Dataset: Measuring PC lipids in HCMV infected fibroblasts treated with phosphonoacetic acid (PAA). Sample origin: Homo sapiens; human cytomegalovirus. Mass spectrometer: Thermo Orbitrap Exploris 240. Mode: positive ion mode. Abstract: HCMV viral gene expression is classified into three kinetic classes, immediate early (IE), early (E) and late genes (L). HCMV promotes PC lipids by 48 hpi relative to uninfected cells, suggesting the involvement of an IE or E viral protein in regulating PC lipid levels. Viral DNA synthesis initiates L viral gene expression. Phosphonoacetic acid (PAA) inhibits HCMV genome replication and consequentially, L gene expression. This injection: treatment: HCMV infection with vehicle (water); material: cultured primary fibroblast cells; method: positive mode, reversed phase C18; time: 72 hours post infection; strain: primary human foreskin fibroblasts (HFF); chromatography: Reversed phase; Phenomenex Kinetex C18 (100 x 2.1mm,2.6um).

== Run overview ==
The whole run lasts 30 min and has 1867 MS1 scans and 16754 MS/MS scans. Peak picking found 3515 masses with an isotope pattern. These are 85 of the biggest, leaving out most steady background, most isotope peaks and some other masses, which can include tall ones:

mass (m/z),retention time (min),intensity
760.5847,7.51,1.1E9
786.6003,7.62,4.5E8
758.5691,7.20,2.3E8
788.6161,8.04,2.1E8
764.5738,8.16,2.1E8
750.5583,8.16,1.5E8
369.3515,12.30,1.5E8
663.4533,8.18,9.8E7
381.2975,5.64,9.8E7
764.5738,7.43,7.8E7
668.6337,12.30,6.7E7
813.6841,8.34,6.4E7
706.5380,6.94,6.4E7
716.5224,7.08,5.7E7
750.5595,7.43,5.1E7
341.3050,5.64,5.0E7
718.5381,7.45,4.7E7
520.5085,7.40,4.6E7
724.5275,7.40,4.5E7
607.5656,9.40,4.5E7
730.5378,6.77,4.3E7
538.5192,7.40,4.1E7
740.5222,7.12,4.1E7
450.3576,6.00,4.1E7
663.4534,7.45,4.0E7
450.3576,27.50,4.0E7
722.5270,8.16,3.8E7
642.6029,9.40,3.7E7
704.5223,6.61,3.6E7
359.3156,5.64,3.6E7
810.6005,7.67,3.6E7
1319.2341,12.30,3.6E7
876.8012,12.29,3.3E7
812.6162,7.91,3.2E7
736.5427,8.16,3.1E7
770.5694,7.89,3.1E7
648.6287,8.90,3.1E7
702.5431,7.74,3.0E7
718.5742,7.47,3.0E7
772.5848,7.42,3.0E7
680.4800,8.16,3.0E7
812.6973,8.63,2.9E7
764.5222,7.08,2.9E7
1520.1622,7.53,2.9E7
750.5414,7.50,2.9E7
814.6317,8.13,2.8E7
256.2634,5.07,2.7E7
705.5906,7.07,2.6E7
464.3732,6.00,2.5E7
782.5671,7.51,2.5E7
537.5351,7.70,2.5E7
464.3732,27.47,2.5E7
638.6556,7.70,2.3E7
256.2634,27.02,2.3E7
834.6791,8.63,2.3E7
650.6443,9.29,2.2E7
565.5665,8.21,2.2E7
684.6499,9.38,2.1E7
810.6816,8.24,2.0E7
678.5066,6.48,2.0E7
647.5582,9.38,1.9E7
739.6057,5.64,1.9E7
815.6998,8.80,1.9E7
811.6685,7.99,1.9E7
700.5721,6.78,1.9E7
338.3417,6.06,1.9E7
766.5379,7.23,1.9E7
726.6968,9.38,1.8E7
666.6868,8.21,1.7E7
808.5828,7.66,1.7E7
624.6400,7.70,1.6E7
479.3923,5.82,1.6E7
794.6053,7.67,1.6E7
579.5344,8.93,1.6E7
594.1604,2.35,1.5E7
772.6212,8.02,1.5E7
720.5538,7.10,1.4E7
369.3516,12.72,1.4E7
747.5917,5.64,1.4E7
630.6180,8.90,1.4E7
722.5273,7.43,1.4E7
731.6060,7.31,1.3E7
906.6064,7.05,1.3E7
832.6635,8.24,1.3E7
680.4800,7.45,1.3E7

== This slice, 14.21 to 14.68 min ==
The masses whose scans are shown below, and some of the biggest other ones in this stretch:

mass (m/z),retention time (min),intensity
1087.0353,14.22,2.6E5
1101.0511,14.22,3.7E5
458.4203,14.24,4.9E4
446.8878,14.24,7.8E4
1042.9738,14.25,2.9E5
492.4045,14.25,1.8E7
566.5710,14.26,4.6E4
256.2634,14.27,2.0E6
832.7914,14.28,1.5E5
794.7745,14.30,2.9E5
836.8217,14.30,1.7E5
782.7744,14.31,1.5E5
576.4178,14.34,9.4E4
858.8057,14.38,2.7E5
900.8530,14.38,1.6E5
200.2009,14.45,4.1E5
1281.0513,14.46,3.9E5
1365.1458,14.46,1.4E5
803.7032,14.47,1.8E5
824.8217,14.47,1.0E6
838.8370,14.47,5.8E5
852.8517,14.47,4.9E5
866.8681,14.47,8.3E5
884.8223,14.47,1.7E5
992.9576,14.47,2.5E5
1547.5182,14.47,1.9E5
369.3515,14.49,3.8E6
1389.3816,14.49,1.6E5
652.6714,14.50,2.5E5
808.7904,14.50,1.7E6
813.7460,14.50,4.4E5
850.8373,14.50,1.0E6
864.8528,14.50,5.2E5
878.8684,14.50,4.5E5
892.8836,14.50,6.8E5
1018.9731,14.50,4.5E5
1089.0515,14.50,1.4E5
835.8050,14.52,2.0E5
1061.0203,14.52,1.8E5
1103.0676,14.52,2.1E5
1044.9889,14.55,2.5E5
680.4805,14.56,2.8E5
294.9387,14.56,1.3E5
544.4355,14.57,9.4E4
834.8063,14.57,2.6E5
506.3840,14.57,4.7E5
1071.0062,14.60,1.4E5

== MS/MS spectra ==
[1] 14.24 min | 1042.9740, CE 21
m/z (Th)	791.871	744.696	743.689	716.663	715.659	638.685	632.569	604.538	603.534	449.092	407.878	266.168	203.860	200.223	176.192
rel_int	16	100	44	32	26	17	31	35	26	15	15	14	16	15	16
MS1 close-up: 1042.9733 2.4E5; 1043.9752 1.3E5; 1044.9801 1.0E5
Ion formula probably C67H128NO6+.

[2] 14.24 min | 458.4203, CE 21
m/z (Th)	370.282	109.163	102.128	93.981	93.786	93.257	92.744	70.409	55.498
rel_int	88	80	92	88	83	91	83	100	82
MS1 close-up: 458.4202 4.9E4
Ion formula probably C27H56NO4+. Much of the strong signal is not assigned to this ion.

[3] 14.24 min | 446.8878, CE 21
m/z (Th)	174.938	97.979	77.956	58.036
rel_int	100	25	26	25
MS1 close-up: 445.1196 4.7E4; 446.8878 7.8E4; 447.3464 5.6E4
Reads as inorganic or metal-containing ion.

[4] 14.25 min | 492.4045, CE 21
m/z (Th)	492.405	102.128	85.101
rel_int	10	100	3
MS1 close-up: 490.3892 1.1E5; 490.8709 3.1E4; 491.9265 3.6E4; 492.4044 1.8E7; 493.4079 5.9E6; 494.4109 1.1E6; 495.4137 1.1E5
[M+H]+ of C30H53NO4; best candidate, uncertain: CCCCCCNC(=O)CCC(C)C1CCC2C3C(O)CC4CC(O)CCC4(C)C3CC(O)C12C.
Annotated peaks:
102.128 = C6H16N+
492.405 = C30H54NO4+ (precursor)
Ranked candidates for C30H53NO4 [M+H]+:
CCCCCCNC(=O)CCC(C)C1CCC2C3C(O)CC4CC(O)CCC4(C)C3CC(O)C12C (51%)
CCCCCCNC(=O)CCC(C)C1CCC2C3C(O)C(O)C4CC(O)CCC4(C)C3CCC12C (in silico) (4%)
something else (45%)

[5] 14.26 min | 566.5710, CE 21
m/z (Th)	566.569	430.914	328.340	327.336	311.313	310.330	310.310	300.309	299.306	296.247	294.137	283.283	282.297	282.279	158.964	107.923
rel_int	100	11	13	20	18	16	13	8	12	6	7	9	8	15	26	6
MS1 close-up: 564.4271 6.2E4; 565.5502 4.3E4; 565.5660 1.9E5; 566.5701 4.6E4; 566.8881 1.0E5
Ion formula C36H73N2O2+; adduct and structure open. The selected precursor is its M+1 isotope peak. The spectrum may be mixed.

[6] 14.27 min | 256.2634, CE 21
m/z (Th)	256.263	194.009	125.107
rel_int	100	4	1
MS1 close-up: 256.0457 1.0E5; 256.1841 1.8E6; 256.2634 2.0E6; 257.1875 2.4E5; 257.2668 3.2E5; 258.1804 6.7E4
Ion formula C16H34NO+; adduct and structure open. May be an in-source fragment.

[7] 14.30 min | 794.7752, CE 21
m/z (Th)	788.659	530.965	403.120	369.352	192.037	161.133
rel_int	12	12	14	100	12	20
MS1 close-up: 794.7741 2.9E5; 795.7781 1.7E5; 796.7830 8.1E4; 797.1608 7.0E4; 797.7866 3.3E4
Ion formula probably C54H100NO2+.
Annotated peaks:
161.133 = C12H17+
369.352 = C27H45+
Ranked candidates for C54H96O2 [M+NH4]+:
CCCCCCCCCCCCCCCCCCCCCCCCCC(=O)OC1CCC2(C)C(=CCC3C2CCC2(C)C(C(C)C=CC(C)C(C)C)CCC32)C1 (20%)
something else (80%)

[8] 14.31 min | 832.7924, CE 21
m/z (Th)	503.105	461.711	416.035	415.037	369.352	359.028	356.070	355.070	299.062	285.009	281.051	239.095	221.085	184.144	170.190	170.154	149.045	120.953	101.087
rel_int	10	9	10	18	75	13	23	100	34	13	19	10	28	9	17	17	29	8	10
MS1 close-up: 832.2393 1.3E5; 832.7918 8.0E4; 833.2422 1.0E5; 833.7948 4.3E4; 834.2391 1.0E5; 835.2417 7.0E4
No annotation. The spectrum may be mixed.

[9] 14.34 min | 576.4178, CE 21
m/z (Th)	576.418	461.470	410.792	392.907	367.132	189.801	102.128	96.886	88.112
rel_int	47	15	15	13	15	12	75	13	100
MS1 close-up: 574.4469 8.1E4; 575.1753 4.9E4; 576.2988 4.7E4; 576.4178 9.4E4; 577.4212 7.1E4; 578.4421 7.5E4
Ranked ion formulas (unconfirmed): C34H59NO4P+, score 0.22.

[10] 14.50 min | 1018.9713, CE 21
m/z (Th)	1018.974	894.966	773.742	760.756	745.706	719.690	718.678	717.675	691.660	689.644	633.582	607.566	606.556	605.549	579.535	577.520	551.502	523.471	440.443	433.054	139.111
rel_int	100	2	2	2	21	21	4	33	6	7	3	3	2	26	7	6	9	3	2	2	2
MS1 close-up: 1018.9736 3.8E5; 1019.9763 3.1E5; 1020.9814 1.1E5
triacylglycerol; TG 62:1; C65H124O6; [M+NH4]+.
Annotated peaks:
577.520 = C37H69O4+
579.535 = C37H71O4+
605.549 = C39H73O4+
607.566 = C39H75O4+
633.582 = C41H77O4+
689.644 = C45H85O4+
691.660 = C45H87O4+
717.675 = C47H89O4+
719.690 = C47H91O4+
745.706 = C49H93O4+
760.756 = C50H98NO3+
1018.974 = C65H128NO6+ (precursor)

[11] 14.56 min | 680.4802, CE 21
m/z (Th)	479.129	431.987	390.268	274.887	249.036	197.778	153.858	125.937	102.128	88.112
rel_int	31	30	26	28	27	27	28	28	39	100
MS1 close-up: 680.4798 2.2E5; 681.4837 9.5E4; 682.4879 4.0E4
Ion formula C42H67NO4P+; adduct and structure open. This ion alone may not settle the call.

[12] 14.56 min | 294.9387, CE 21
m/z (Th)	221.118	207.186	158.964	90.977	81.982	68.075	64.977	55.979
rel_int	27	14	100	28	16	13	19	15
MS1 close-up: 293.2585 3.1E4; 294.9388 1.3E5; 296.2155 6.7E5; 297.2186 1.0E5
Reads as salt cluster ion.

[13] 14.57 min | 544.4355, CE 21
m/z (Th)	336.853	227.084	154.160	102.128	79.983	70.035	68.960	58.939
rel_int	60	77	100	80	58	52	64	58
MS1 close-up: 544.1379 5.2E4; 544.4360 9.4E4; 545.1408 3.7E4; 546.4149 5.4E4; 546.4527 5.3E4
Ion formula probably C34H58NO4+.

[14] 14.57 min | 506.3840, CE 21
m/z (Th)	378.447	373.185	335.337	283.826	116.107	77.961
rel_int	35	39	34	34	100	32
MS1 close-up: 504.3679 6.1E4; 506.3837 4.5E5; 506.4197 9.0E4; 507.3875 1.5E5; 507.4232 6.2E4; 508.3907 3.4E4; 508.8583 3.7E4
Ion formula probably C30H52NO5+. Much of the strong signal is not assigned to this ion.

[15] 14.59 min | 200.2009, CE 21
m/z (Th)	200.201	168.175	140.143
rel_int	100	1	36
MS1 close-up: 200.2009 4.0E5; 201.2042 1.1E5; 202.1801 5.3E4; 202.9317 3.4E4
C12H26NO+; most likely C12H25NO as [M+H]+. No structure assigned.
Annotated peaks:
140.143 = C9H18N+ (C3H8O lost)
200.201 = C12H26NO+ (precursor)

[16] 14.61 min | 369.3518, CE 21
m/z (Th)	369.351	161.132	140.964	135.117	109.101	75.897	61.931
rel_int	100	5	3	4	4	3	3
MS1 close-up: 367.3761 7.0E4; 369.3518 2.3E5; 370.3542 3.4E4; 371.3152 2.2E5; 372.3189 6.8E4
Ion formula C27H45+; adduct and structure open. A better scan would help confirm this.
Annotated peaks:
109.101 = C8H13+
135.117 = C10H15+
161.132 = C12H17+
369.351 = C27H45+ (precursor)
Ranked candidates for C27H44 [M+H]+:
CC(C)CCCC(C)C1CCC2C3=C(CCC21C)C1(C)CCCCC1=CC3 (23%)
something else (77%)

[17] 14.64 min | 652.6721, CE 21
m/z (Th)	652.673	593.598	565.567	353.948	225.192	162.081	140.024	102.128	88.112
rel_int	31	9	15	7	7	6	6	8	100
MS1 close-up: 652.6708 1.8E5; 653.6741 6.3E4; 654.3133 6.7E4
Ranked ion formulas (unconfirmed): C41H86N3O2+, score 0.29.

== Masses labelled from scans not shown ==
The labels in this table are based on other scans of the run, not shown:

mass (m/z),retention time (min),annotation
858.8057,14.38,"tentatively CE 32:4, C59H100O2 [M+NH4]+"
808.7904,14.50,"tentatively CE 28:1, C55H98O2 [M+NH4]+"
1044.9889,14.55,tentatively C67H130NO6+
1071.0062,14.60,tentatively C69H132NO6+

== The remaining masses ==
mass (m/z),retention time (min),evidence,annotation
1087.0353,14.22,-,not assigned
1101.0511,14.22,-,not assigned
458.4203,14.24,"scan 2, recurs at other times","tentatively C27H56NO4+ (the spectrum may be mixed) (perhaps background, or a peak's tail)"
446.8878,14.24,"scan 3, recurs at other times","probably an inorganic or metal-containing ion (perhaps background, or a peak's tail)"
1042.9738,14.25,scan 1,tentatively C67H128NO6+
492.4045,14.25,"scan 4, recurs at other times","tentatively CCCCCCNC(=O)CCC(C)C1CCC2C3C(O)CC4CC(O)CCC4(C)C3CC(O)C12C, C30H53NO4 [M+H]+ (perhaps background, or a peak's tail)"
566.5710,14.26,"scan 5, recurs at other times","perhaps an isotope peak of C36H73N2O2+ (perhaps background, or a peak's tail)"
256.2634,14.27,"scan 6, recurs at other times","probably C16H34NO+ (perhaps background, or a peak's tail)"
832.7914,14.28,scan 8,not assigned
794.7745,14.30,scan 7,tentatively C54H100NO2+
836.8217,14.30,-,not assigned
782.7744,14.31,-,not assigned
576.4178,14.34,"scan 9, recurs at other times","not assigned (perhaps background, or a peak's tail)"
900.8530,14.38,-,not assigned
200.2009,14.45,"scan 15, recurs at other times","probably C12H25NO [M+H]+ (perhaps background, or a peak's tail)"
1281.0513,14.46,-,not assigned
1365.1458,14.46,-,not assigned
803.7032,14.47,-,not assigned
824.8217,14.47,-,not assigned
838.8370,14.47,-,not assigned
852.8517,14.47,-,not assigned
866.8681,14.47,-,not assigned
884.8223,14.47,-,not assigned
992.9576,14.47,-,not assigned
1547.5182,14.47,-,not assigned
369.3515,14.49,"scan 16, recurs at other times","probably C27H45+ (perhaps background, or a peak's tail)"
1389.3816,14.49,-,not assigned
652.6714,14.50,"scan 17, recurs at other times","not assigned (perhaps background, or a peak's tail)"
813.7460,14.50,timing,probably [M+Na]+ of the molecule that gives 808.7904 (tentatively CE 28:1)
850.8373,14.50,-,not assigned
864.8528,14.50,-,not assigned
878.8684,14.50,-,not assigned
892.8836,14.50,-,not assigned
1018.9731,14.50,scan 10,"TG 62:1, C65H124O6 [M+NH4]+"
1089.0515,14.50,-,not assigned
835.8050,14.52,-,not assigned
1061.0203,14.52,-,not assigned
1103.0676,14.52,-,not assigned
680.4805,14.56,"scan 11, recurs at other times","probably C42H67NO4P+ (perhaps background, or a peak's tail)"
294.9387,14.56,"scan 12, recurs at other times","probably a salt cluster ion (perhaps background, or a peak's tail)"
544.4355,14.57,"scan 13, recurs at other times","tentatively C34H58NO4+ (perhaps background, or a peak's tail)"
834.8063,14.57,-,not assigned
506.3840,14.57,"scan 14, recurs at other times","tentatively C30H52NO5+ (the spectrum may be mixed) (perhaps background, or a peak's tail)"

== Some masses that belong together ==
- At 14.50 min, 2 masses probably come from one molecule, tentatively CE 28:1 (C55H98O2): 808.7904 [M+NH4]+ and 813.7460 [M+Na]+.